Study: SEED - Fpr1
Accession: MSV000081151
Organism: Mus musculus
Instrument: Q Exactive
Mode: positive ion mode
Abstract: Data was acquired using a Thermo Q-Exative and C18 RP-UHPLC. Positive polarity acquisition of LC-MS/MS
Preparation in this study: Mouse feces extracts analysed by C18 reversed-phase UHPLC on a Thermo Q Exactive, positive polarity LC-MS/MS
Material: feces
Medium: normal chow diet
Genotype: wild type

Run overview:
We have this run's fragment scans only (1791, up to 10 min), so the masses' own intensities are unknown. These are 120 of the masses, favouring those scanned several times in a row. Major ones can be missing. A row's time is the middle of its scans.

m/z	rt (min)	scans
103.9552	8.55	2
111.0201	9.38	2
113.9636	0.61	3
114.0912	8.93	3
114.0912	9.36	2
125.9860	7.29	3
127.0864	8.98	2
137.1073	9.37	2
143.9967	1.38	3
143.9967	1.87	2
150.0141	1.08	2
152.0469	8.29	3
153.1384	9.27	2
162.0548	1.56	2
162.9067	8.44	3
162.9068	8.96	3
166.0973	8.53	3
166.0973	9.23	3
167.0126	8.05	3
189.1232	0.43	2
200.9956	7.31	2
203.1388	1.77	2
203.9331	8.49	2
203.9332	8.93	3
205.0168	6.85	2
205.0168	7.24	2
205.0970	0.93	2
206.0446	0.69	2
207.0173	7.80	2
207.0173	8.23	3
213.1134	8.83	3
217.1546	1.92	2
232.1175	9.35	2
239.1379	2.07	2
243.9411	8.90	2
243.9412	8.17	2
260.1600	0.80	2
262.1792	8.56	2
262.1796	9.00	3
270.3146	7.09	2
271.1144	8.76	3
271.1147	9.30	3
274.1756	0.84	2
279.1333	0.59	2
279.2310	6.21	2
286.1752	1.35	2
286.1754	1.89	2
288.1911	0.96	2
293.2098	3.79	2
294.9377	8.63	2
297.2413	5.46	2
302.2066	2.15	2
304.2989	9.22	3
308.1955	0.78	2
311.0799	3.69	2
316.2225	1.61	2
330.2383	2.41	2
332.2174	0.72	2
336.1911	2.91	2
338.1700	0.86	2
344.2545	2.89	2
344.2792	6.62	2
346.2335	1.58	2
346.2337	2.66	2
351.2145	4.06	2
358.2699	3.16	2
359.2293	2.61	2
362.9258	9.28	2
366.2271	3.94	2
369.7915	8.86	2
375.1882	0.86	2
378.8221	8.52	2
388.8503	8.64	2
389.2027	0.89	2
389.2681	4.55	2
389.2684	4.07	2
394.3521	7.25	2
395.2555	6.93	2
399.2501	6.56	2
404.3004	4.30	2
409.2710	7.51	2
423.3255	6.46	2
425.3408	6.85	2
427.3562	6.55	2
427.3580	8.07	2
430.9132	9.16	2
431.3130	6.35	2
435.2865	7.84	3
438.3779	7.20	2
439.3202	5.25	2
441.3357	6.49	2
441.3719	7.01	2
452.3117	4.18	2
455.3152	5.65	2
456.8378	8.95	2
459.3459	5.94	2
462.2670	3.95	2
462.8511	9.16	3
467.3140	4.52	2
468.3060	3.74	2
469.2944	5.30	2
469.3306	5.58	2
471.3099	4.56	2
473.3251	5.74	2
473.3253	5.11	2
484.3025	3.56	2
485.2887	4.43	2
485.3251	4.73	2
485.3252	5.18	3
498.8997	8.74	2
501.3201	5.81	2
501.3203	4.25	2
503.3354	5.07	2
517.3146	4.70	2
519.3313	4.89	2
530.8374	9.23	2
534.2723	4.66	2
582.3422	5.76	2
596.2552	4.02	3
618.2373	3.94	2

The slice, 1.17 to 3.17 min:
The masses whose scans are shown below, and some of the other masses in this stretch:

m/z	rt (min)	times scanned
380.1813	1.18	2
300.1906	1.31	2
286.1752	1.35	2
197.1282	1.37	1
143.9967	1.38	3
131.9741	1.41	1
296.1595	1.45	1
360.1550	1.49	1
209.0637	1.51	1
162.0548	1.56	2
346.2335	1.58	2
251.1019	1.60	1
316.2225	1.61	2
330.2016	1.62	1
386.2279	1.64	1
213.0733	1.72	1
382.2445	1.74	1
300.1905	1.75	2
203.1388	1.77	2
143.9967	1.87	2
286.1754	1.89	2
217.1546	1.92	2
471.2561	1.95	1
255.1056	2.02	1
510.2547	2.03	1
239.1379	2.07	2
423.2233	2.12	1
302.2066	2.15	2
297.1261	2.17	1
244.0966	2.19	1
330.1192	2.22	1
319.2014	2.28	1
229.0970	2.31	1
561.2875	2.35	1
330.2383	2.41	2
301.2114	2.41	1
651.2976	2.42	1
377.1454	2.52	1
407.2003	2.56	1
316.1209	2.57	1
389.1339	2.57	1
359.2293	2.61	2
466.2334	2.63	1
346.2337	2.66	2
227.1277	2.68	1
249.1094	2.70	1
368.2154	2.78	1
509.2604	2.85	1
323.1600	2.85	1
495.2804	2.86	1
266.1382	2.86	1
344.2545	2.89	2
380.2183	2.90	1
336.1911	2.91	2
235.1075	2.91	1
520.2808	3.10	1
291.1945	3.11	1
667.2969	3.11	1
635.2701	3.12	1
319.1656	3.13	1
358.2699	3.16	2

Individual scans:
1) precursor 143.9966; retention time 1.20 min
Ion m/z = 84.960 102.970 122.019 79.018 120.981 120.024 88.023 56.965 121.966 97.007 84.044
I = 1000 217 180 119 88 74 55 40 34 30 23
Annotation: Reads as inorganic or metal-containing ion. This scan alone may not settle the call.

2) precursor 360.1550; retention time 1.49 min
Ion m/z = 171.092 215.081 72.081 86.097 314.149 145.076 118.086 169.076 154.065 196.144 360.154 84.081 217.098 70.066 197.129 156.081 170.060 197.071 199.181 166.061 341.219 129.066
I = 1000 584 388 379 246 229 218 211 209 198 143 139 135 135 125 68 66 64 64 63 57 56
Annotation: Likely formula C18H21N3O5 ([M+H]+, ion C18H22N3O5+).
Assigned peaks:
m/z 70.066 C4H8N+
m/z 72.081 C4H10N+
m/z 84.081 C5H10N+
m/z 86.097 C5H12N+
m/z 118.086 C5H12NO2+
m/z 129.066 C5H9N2O2+
m/z 145.076 C9H9N2+
m/z 154.065 C11H8N+
m/z 156.081 C11H10N+
m/z 166.061 C7H8N3O2+ loss of C11H14O3
m/z 169.076 C11H9N2+ loss of C7H13NO5
m/z 170.060 C11H8NO+ loss of C7H14N2O4
m/z 171.092 C11H11N2+ loss of C7H11NO5
m/z 196.144 C10H18N3O+ loss of C8H4O4
m/z 197.071 C12H9N2O+ loss of C6H13NO4
m/z 197.129 C10H17N2O2+ loss of C8H5NO3
m/z 215.081 C12H11N2O2+ loss of C6H11NO3
m/z 217.098 C12H13N2O2+ loss of C6H9NO3
m/z 314.149 C17H20N3O3+ loss of CH2O2
m/z 360.154 C18H22N3O5+ (precursor)
Ranked candidates for C18H21N3O5 [M+H]+:
CC(C)C(NC(=O)C1Cc2c([nH]c3ccccc23)C(C(=O)O)N1)C(=O)O (in silico) 10%
none of these 90%

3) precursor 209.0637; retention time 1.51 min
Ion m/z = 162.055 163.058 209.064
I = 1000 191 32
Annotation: Likely formula C10H9NO4 ([M+H]+, ion C10H10NO4+). The selected precursor is its M+1 isotope peak.

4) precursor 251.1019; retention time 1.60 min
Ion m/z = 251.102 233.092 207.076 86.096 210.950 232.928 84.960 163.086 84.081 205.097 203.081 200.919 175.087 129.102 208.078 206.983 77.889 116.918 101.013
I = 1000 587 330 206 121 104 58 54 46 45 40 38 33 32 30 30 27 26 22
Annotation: Composition C12H15N2O4+; not identified further.
Assigned peaks:
m/z 84.081 C5H10N+ loss of C7H5NO4
m/z 163.086 C9H11N2O+ loss of C3H4O3
m/z 175.087 C10H11N2O+ loss of C2H4O3
m/z 203.081 C11H11N2O2+ loss of CH4O2
m/z 205.097 C11H13N2O2+ loss of CH2O2
m/z 207.076 C10H11N2O3+ loss of C2H4O
m/z 233.092 C12H13N2O3+ loss of H2O
m/z 251.102 C12H15N2O4+ (precursor)

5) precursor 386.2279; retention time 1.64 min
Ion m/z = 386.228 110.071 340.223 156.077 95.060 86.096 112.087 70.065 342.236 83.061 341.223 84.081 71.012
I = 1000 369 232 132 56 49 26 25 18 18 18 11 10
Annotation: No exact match. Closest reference: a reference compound, CCCCCC(C)NC(Cc1cnc[nH]1)C(=O)O ([M+H]+ 254.1863), shifted by +132.0423 (+C5H8O4). That gives C18H31N3O6 ([M+H]+).
Assigned peaks:
m/z 83.061 C4H7N2+
m/z 95.060 C5H7N2+
m/z 110.071 C5H8N3+
m/z 112.087 C5H10N3+
m/z 156.077 C6H10N3O2+
m/z 340.223 C17H30N3O4+ loss of CH2O2
m/z 386.228 C18H32N3O6+ (precursor)

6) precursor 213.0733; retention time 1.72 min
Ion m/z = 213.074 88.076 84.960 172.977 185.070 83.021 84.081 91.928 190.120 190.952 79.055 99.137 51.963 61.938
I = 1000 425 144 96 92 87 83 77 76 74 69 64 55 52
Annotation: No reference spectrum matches. No formula scored well.

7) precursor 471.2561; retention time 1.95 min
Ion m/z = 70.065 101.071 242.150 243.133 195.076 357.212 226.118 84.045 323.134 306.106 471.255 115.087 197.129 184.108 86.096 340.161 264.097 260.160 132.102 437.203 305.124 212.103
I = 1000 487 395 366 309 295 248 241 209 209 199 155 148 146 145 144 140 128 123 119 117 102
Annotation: Likely formula C20H34N6O7 ([M+H]+, ion C20H35N6O7+).
Assigned peaks:
m/z 70.065 C4H8N+
m/z 84.045 C4H6NO+
m/z 86.096 C5H12N+
m/z 101.071 C4H9N2O+
m/z 115.087 C5H11N2O+
m/z 132.102 C6H14NO2+
m/z 184.108 C8H14N3O2+
m/z 195.076 C9H11N2O3+
m/z 197.129 C10H17N2O2+
m/z 212.103 C9H14N3O3+
m/z 226.118 C10H16N3O3+
m/z 242.150 C11H20N3O3+
m/z 243.133 C11H19N2O4+
m/z 260.160 C11H22N3O4+
m/z 264.097 C12H14N3O4+
m/z 323.134 C14H19N4O5+ loss of C6H16N2O2
m/z 340.161 C14H22N5O5+ loss of C6H13NO2
m/z 357.212 C16H29N4O5+ loss of C4H6N2O2
m/z 471.255 C20H35N6O7+ (precursor)
Ranked candidates for C20H34N6O7 [M+H]+:
CC(C)CC(NC(=O)C(CCC(N)=O)NC(=O)C1CCCN1C(=O)C(N)CC(N)=O)C(=O)O (in silico) 9%
CCC(C)C(NC(=O)C(CCC(N)=O)NC(=O)C1CCCN1C(=O)C(N)CC(N)=O)C(=O)O (in silico) 4%
none of these 87%

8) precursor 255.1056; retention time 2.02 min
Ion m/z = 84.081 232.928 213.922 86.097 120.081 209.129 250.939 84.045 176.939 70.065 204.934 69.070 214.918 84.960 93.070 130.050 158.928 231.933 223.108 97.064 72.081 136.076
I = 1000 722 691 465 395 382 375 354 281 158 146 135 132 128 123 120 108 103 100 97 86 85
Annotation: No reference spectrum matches. No formula scored well. Low-mass fragments fit 130.050 C5H8NO3+, 93.070 C7H9+, 84.045 C4H6NO+, 72.081 C4H10N+, 70.065 C4H8N+, 69.070 C5H9+.

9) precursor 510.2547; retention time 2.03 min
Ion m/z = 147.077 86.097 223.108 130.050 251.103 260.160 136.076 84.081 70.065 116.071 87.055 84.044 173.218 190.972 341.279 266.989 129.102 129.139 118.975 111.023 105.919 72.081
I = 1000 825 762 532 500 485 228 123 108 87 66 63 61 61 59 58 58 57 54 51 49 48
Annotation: Likely formula C23H35N5O8 ([M+H]+, ion C23H36N5O8+).
Assigned peaks:
m/z 70.065 C4H8N+
m/z 72.081 C4H10N+
m/z 84.044 C4H6NO+
m/z 84.081 C5H10N+
m/z 86.097 C5H12N+
m/z 87.055 C3H7N2O+
m/z 116.071 C5H10NO2+
m/z 129.102 C6H13N2O+
m/z 129.139 C7H17N2+
m/z 130.050 C5H8NO3+
m/z 136.076 C8H10NO+
m/z 147.077 C5H11N2O3+
m/z 223.108 C11H15N2O3+
m/z 251.103 C12H15N2O4+
m/z 260.160 C11H22N3O4+

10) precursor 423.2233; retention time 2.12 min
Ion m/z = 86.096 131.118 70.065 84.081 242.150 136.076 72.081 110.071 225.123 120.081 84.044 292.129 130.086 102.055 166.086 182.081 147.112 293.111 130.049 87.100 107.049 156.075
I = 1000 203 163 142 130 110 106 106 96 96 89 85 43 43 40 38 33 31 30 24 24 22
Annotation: Likely formula C20H30N4O6 ([M+H]+, ion C20H31N4O6+).
Assigned peaks:
m/z 70.065 C4H8N+
m/z 72.081 C4H10N+
m/z 84.044 C4H6NO+
m/z 84.081 C5H10N+
m/z 86.096 C5H12N+
m/z 102.055 C4H8NO2+
m/z 110.071 C5H8N3+
m/z 120.081 C8H10N+
m/z 130.086 C6H12NO2+
m/z 131.118 C6H15N2O+
m/z 136.076 C8H10NO+
m/z 166.086 C9H12NO2+
m/z 225.123 C11H17N2O3+ loss of C9H14N2O3
m/z 242.150 C11H20N3O3+ loss of C9H11NO3
m/z 292.129 C14H18N3O4+ loss of C6H13NO2
Ranked candidates for C20H30N4O6 [M+H]+:
Ile-Gln-Tyr, CCC(C)C(N)C(=O)NC(CCC(N)=O)C(=O)NC(Cc1ccc(O)cc1)C(=O)O 44%
Leu-Gln-Tyr, CC(C)CC(N)C(=O)NC(CCC(N)=O)C(=O)NC(Cc1ccc(O)cc1)C(=O)O 8%
none of these 48%

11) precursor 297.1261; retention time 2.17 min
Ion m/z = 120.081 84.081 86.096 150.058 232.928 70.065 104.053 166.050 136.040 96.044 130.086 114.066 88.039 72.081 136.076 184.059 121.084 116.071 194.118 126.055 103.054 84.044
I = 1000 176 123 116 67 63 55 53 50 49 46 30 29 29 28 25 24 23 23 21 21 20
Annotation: [M+H]+ of C14H20N2O3S. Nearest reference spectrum H-Phe-Met-OH, CSCCC(NC(=O)C(N)Cc1ccccc1)C(=O)O; the fit is partial, so an isomer is as likely.
Assigned peaks:
m/z 70.065 C4H8N+
m/z 72.081 C4H10N+
m/z 84.081 C5H10N+
m/z 86.096 C5H12N+
m/z 103.054 C8H7+ loss of C6H14N2O3S
m/z 104.053 C4H10NS+ loss of C10H11NO3
m/z 120.081 C8H10N+ loss of C6H11NO3S
m/z 130.086 C6H12NO2+ loss of C8H9NOS
m/z 136.076 C8H10NO+ loss of C6H11NO2S
m/z 150.058 C5H12NO2S+ loss of C9H9NO

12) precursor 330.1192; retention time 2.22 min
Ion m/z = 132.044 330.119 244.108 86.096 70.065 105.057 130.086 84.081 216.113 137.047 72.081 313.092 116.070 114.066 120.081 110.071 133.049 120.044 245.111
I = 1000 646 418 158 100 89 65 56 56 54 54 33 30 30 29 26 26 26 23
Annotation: The ion is best explained as C15H16N5O4+.
Assigned peaks:
m/z 70.065 C4H8N+
m/z 72.081 C4H10N+
m/z 84.081 C5H10N+
m/z 132.044 C8H6NO+ loss of C7H10N4O3
m/z 216.113 C12H14N3O+ loss of C3H2N2O3
m/z 244.108 C13H14N3O2+ loss of C2H2N2O2
m/z 330.119 C15H16N5O4+ (precursor)

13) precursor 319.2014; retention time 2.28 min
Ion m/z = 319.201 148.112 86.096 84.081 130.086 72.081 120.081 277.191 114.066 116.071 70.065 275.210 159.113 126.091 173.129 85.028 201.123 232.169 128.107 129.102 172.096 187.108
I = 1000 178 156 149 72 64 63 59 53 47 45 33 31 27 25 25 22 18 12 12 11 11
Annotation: Ion formula probably C18H27N2O3+.
Assigned peaks:
m/z 70.065 C4H8N+
m/z 72.081 C4H10N+
m/z 84.081 C5H10N+
m/z 85.028 C4H5O2+
m/z 86.096 C5H12N+
m/z 116.071 C5H10NO2+
m/z 120.081 C8H10N+ loss of C10H17NO3
m/z 126.091 C7H12NO+ loss of C11H15NO2
m/z 128.107 C7H14NO+ loss of C11H13NO2
m/z 129.102 C6H13N2O+ loss of C12H14O2
m/z 130.086 C6H12NO2+ loss of C12H15NO
m/z 148.112 C10H14N+ loss of C8H13NO3
m/z 159.113 C7H15N2O2+ loss of C11H12O
m/z 172.096 C8H14NO3+ loss of C10H13N
m/z 173.129 C8H17N2O2+ loss of C10H10O
m/z 187.108 C8H15N2O3+ loss of C10H12
m/z 201.123 C9H17N2O3+ loss of C9H10
m/z 232.169 C15H22NO+ loss of C3H5NO2
m/z 275.210 C17H27N2O+ loss of CO2
m/z 277.191 C16H25N2O2+ loss of C2H2O
m/z 319.201 C18H27N2O3+ (precursor)

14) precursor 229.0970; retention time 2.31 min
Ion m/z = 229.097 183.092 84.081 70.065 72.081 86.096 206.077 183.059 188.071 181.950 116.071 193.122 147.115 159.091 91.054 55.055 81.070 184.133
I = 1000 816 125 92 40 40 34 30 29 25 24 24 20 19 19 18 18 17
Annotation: Ion formula probably C13H13N2O2+.
Assigned peaks:
m/z 70.065 C4H8N+ loss of C9H5NO2
m/z 183.092 C12H11N2+ loss of CH2O2
m/z 229.097 C13H13N2O2+ (precursor)
Ranked candidates for C13H12N2O2 [M+H]+:
CC1=NC(C(=O)O)Cc2c1[nH]c1ccccc21 32%
none of these 68%

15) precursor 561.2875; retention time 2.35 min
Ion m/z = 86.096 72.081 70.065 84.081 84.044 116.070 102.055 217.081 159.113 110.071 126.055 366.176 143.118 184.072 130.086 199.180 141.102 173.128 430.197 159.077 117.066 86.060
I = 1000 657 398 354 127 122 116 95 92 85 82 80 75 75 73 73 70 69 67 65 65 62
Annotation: Likely formula C23H40N6O10 ([M+H]+, ion C23H41N6O10+). This scan alone may not settle the call.
Assigned peaks:
m/z 70.065 C4H8N+
m/z 72.081 C4H10N+
m/z 84.044 C4H6NO+
m/z 84.081 C5H10N+
m/z 86.060 C4H8NO+
m/z 86.096 C5H12N+
m/z 102.055 C4H8NO2+
m/z 110.071 C5H8N3+
m/z 116.070 C5H10NO2+
m/z 117.066 C4H9N2O2+
m/z 126.055 C6H8NO2+
m/z 130.086 C6H12NO2+
m/z 141.102 C7H13N2O+
m/z 143.118 C7H15N2O+
m/z 159.077 C6H11N2O3+
m/z 159.113 C7H15N2O2+
m/z 173.128 C8H17N2O2+
m/z 199.180 C11H23N2O+
m/z 217.081 C8H13N2O5+
m/z 430.197 C22H28N3O6+

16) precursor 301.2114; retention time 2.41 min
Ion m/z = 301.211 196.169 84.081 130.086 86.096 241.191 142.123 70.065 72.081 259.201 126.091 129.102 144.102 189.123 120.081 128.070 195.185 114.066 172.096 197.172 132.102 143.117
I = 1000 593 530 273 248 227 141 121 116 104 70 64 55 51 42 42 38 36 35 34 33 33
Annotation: Likely formula C15H28N2O4 ([M+H]+, ion C15H29N2O4+).
Assigned peaks:
m/z 70.065 C4H8N+
m/z 72.081 C4H10N+
m/z 84.081 C5H10N+
m/z 86.096 C5H12N+
m/z 120.081 C8H10N+
m/z 126.091 C7H12NO+ loss of C8H17NO3
m/z 128.070 C6H10NO2+ loss of C9H19NO2
m/z 129.102 C6H13N2O+ loss of C9H16O3
m/z 130.086 C6H12NO2+ loss of C9H17NO2
m/z 132.102 C6H14NO2+ loss of C9H15NO2
m/z 142.123 C8H16NO+ loss of C7H13NO3
m/z 143.117 C7H15N2O+ loss of C8H14O3
m/z 144.102 C7H14NO2+ loss of C8H15NO2
m/z 172.096 C8H14NO3+ loss of C7H15NO
m/z 189.123 C8H17N2O3+ loss of C7H12O
m/z 195.185 C12H23N2+ loss of C3H6O4
m/z 196.169 C12H22NO+ loss of C3H7NO3
m/z 241.191 C13H25N2O2+ loss of C2H4O2
m/z 259.201 C13H27N2O3+ loss of C2H2O
m/z 301.211 C15H29N2O4+ (precursor)
Ranked candidates for C15H28N2O4 [M+H]+:
CCCCCCC(=O)NCCCCC(NC(C)=O)C(=O)O (in silico) 15%
CC(=O)CCCCCNCCCCC(NC(C)=O)C(=O)O (in silico) 3%
none of these 82%

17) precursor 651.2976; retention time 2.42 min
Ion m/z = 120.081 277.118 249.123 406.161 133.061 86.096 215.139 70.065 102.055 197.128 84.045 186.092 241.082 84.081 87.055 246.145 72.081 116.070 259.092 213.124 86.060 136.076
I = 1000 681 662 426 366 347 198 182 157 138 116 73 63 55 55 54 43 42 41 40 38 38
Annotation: Likely formula C29H42N6O11 ([M+H]+, ion C29H43N6O11+). Likely class: Carboxylic acids and derivatives.
Assigned peaks:
m/z 70.065 C4H8N+
m/z 72.081 C4H10N+
m/z 84.045 C4H6NO+
m/z 84.081 C5H10N+
m/z 86.096 C5H12N+
m/z 87.055 C3H7N2O+
m/z 102.055 C4H8NO2+
m/z 116.070 C5H10NO2+
m/z 120.081 C8H10N+
m/z 133.061 C4H9N2O3+
m/z 186.092 C12H12NO+
m/z 197.128 C10H17N2O2+
m/z 215.139 C10H19N2O3+
m/z 241.082 C10H13N2O5+
m/z 246.145 C10H20N3O4+
m/z 249.123 C13H17N2O3+
m/z 259.092 C10H15N2O6+
m/z 277.118 C14H17N2O4+
m/z 406.161 C19H24N3O7+

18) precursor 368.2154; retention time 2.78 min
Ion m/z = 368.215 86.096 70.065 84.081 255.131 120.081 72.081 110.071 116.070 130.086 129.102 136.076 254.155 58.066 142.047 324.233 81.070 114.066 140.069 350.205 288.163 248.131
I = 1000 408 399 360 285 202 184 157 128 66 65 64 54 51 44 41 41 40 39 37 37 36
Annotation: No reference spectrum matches. No formula scored well. Low-mass fragments fit 136.076 C8H10NO+, 130.086 C6H12NO2+, 120.081 C8H10N+, 116.070 C5H10NO2+, 114.066 C4H8N3O+, 110.071 C5H8N3+, 86.096 C5H12N+, 84.081 C5H10N+, 81.070 C6H9+, 72.081 C4H10N+, 70.065 C4H8N+, 58.066 C3H8N+.

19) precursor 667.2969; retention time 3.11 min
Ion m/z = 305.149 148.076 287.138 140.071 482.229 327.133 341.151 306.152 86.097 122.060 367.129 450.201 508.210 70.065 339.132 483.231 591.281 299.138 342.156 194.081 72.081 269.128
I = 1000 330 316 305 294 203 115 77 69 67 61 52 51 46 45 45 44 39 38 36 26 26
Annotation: Likely formula C34H42N4O10 ([M+H]+, ion C34H43N4O10+).
Assigned peaks:
m/z 70.065 C4H8N+
m/z 86.097 C5H12N+
m/z 122.060 C7H8NO+
m/z 140.071 C7H10NO2+
m/z 148.076 C9H10NO+
m/z 287.138 C16H19N2O3+
m/z 305.149 C16H21N2O4+
m/z 327.133 C18H19N2O4+
m/z 341.151 C19H21N2O4+
m/z 367.129 C20H19N2O5+
m/z 450.201 C25H28N3O5+
m/z 482.229 C26H32N3O6+ loss of C8H11NO4
m/z 508.210 C32H30NO5+
m/z 591.281 C32H39N4O7+ loss of C2H4O3
Ranked candidates for C34H42N4O10 [M+H]+:
COC(=O)C1C(=O)c2c([nH]c(CC3NC(=O)C(C)=C3CCO)c2C)C1c1[nH]c(CC2NC(=O)C(C(O)CO)=C2C)c(C)c1CCC(=O)O (in silico) 7%
Cc1c(C=O)[nH]c(Cc2[nH]c3c(c2C)C(=O)C(C(=O)O)C3c2[nH]c(CC3NC(=O)C(C(O)CO)C3C)c(C)c2CCC(=O)O)c1CCO (in silico) 3%
none of these 90%

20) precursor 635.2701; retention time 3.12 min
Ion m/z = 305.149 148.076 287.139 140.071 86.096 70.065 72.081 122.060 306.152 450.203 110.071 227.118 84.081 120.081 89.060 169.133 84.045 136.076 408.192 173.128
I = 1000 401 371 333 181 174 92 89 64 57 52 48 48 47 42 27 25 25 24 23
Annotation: Likely formula C33H38N4O9 ([M+H]+, ion C33H39N4O9+). This scan alone may not settle the call.
Assigned peaks:
m/z 70.065 C4H8N+
m/z 72.081 C4H10N+
m/z 84.081 C5H10N+
m/z 86.096 C5H12N+
m/z 110.071 C5H8N3+
m/z 120.081 C8H10N+
m/z 122.060 C7H8NO+
m/z 140.071 C7H10NO2+
m/z 148.076 C9H10NO+
m/z 227.118 C14H15N2O+
m/z 287.139 C16H19N2O3+
m/z 305.149 C16H21N2O4+
m/z 450.203 C25H28N3O5+ loss of C8H11NO4

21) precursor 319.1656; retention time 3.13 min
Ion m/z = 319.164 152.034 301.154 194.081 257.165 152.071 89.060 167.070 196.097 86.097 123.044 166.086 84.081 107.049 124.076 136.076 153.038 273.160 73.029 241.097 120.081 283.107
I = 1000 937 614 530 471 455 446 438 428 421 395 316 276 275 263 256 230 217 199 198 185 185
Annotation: Ion formula probably C17H23N2O4+. This scan alone may not settle the call.
Assigned peaks:
m/z 73.029 C3H5O2+
m/z 84.081 C5H10N+
m/z 86.097 C5H12N+
m/z 107.049 C7H7O+
m/z 120.081 C8H10N+ loss of C9H13NO4
m/z 123.044 C7H7O2+ loss of C10H16N2O2
m/z 124.076 C7H10NO+ loss of C10H13NO3
m/z 136.076 C8H10NO+ loss of C9H13NO3
m/z 152.034 C7H6NO3+ loss of C10H17NO
m/z 152.071 C8H10NO2+ loss of C9H13NO2
m/z 166.086 C9H12NO2+ loss of C8H11NO2
m/z 167.070 C9H11O3+ loss of C8H12N2O
m/z 194.081 C10H12NO3+ loss of C7H11NO
m/z 196.097 C10H14NO3+ loss of C7H9NO
m/z 241.097 C14H13N2O2+
m/z 257.165 C16H21N2O+ loss of CH2O3
m/z 273.160 C16H21N2O2+ loss of CH2O2
m/z 301.154 C17H21N2O3+ loss of H2O
m/z 319.164 C17H23N2O4+ (precursor)

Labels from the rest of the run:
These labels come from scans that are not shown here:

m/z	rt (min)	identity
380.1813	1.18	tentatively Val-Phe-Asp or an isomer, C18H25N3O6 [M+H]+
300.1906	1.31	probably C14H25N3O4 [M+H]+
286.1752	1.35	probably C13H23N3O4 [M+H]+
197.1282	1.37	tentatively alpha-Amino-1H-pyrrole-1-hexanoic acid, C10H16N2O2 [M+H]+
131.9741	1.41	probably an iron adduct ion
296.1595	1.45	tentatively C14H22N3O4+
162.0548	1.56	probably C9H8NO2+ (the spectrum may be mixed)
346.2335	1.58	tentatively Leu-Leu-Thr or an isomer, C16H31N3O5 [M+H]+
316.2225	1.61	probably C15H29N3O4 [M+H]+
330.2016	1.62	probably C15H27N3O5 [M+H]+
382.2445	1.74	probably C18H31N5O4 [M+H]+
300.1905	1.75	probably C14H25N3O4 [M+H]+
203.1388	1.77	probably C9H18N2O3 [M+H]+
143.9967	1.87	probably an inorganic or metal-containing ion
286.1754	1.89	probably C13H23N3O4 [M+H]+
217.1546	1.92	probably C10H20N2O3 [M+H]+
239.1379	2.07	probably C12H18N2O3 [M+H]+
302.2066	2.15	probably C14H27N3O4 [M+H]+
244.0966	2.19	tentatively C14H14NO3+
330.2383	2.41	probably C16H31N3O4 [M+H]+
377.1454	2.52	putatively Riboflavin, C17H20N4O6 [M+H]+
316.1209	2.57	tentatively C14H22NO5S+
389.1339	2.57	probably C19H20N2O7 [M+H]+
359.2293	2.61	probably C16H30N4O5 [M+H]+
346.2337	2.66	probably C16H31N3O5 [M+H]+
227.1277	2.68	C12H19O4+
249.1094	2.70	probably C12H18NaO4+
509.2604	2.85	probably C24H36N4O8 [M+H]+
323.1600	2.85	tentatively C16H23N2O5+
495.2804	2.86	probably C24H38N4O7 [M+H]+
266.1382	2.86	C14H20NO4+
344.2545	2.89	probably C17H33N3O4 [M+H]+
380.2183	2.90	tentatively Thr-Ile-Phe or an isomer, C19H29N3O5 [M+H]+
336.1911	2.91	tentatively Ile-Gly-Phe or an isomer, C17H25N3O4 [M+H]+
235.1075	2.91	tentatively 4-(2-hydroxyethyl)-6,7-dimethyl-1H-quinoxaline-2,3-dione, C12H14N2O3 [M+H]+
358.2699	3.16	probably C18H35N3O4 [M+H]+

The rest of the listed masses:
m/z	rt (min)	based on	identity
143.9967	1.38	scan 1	probably an inorganic or metal-containing ion
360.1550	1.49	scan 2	probably C18H21N3O5 [M+H]+
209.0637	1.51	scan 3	perhaps an isotope peak of C10H10NO4+
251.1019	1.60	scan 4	C12H15N2O4+
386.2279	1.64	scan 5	probably C18H31N3O6 [M+H]+
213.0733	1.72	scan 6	not assigned
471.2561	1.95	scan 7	probably C20H34N6O7 [M+H]+
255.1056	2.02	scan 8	not assigned
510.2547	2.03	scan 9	probably C23H35N5O8 [M+H]+
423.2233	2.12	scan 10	probably C20H30N4O6 [M+H]+
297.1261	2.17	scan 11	tentatively H-Phe-Met-OH or an isomer, C14H20N2O3S [M+H]+
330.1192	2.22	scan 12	C15H16N5O4+
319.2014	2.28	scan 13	tentatively C18H27N2O3+
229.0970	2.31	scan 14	tentatively C13H13N2O2+
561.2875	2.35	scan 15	probably C23H40N6O10 [M+H]+
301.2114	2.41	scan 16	probably C15H28N2O4 [M+H]+
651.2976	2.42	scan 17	probably C29H42N6O11 [M+H]+
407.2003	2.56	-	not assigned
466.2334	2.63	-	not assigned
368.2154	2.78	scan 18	not assigned
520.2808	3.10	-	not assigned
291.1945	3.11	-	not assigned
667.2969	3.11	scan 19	probably C34H42N4O10 [M+H]+
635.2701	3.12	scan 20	probably C33H38N4O9 [M+H]+
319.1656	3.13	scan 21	tentatively C17H23N2O4+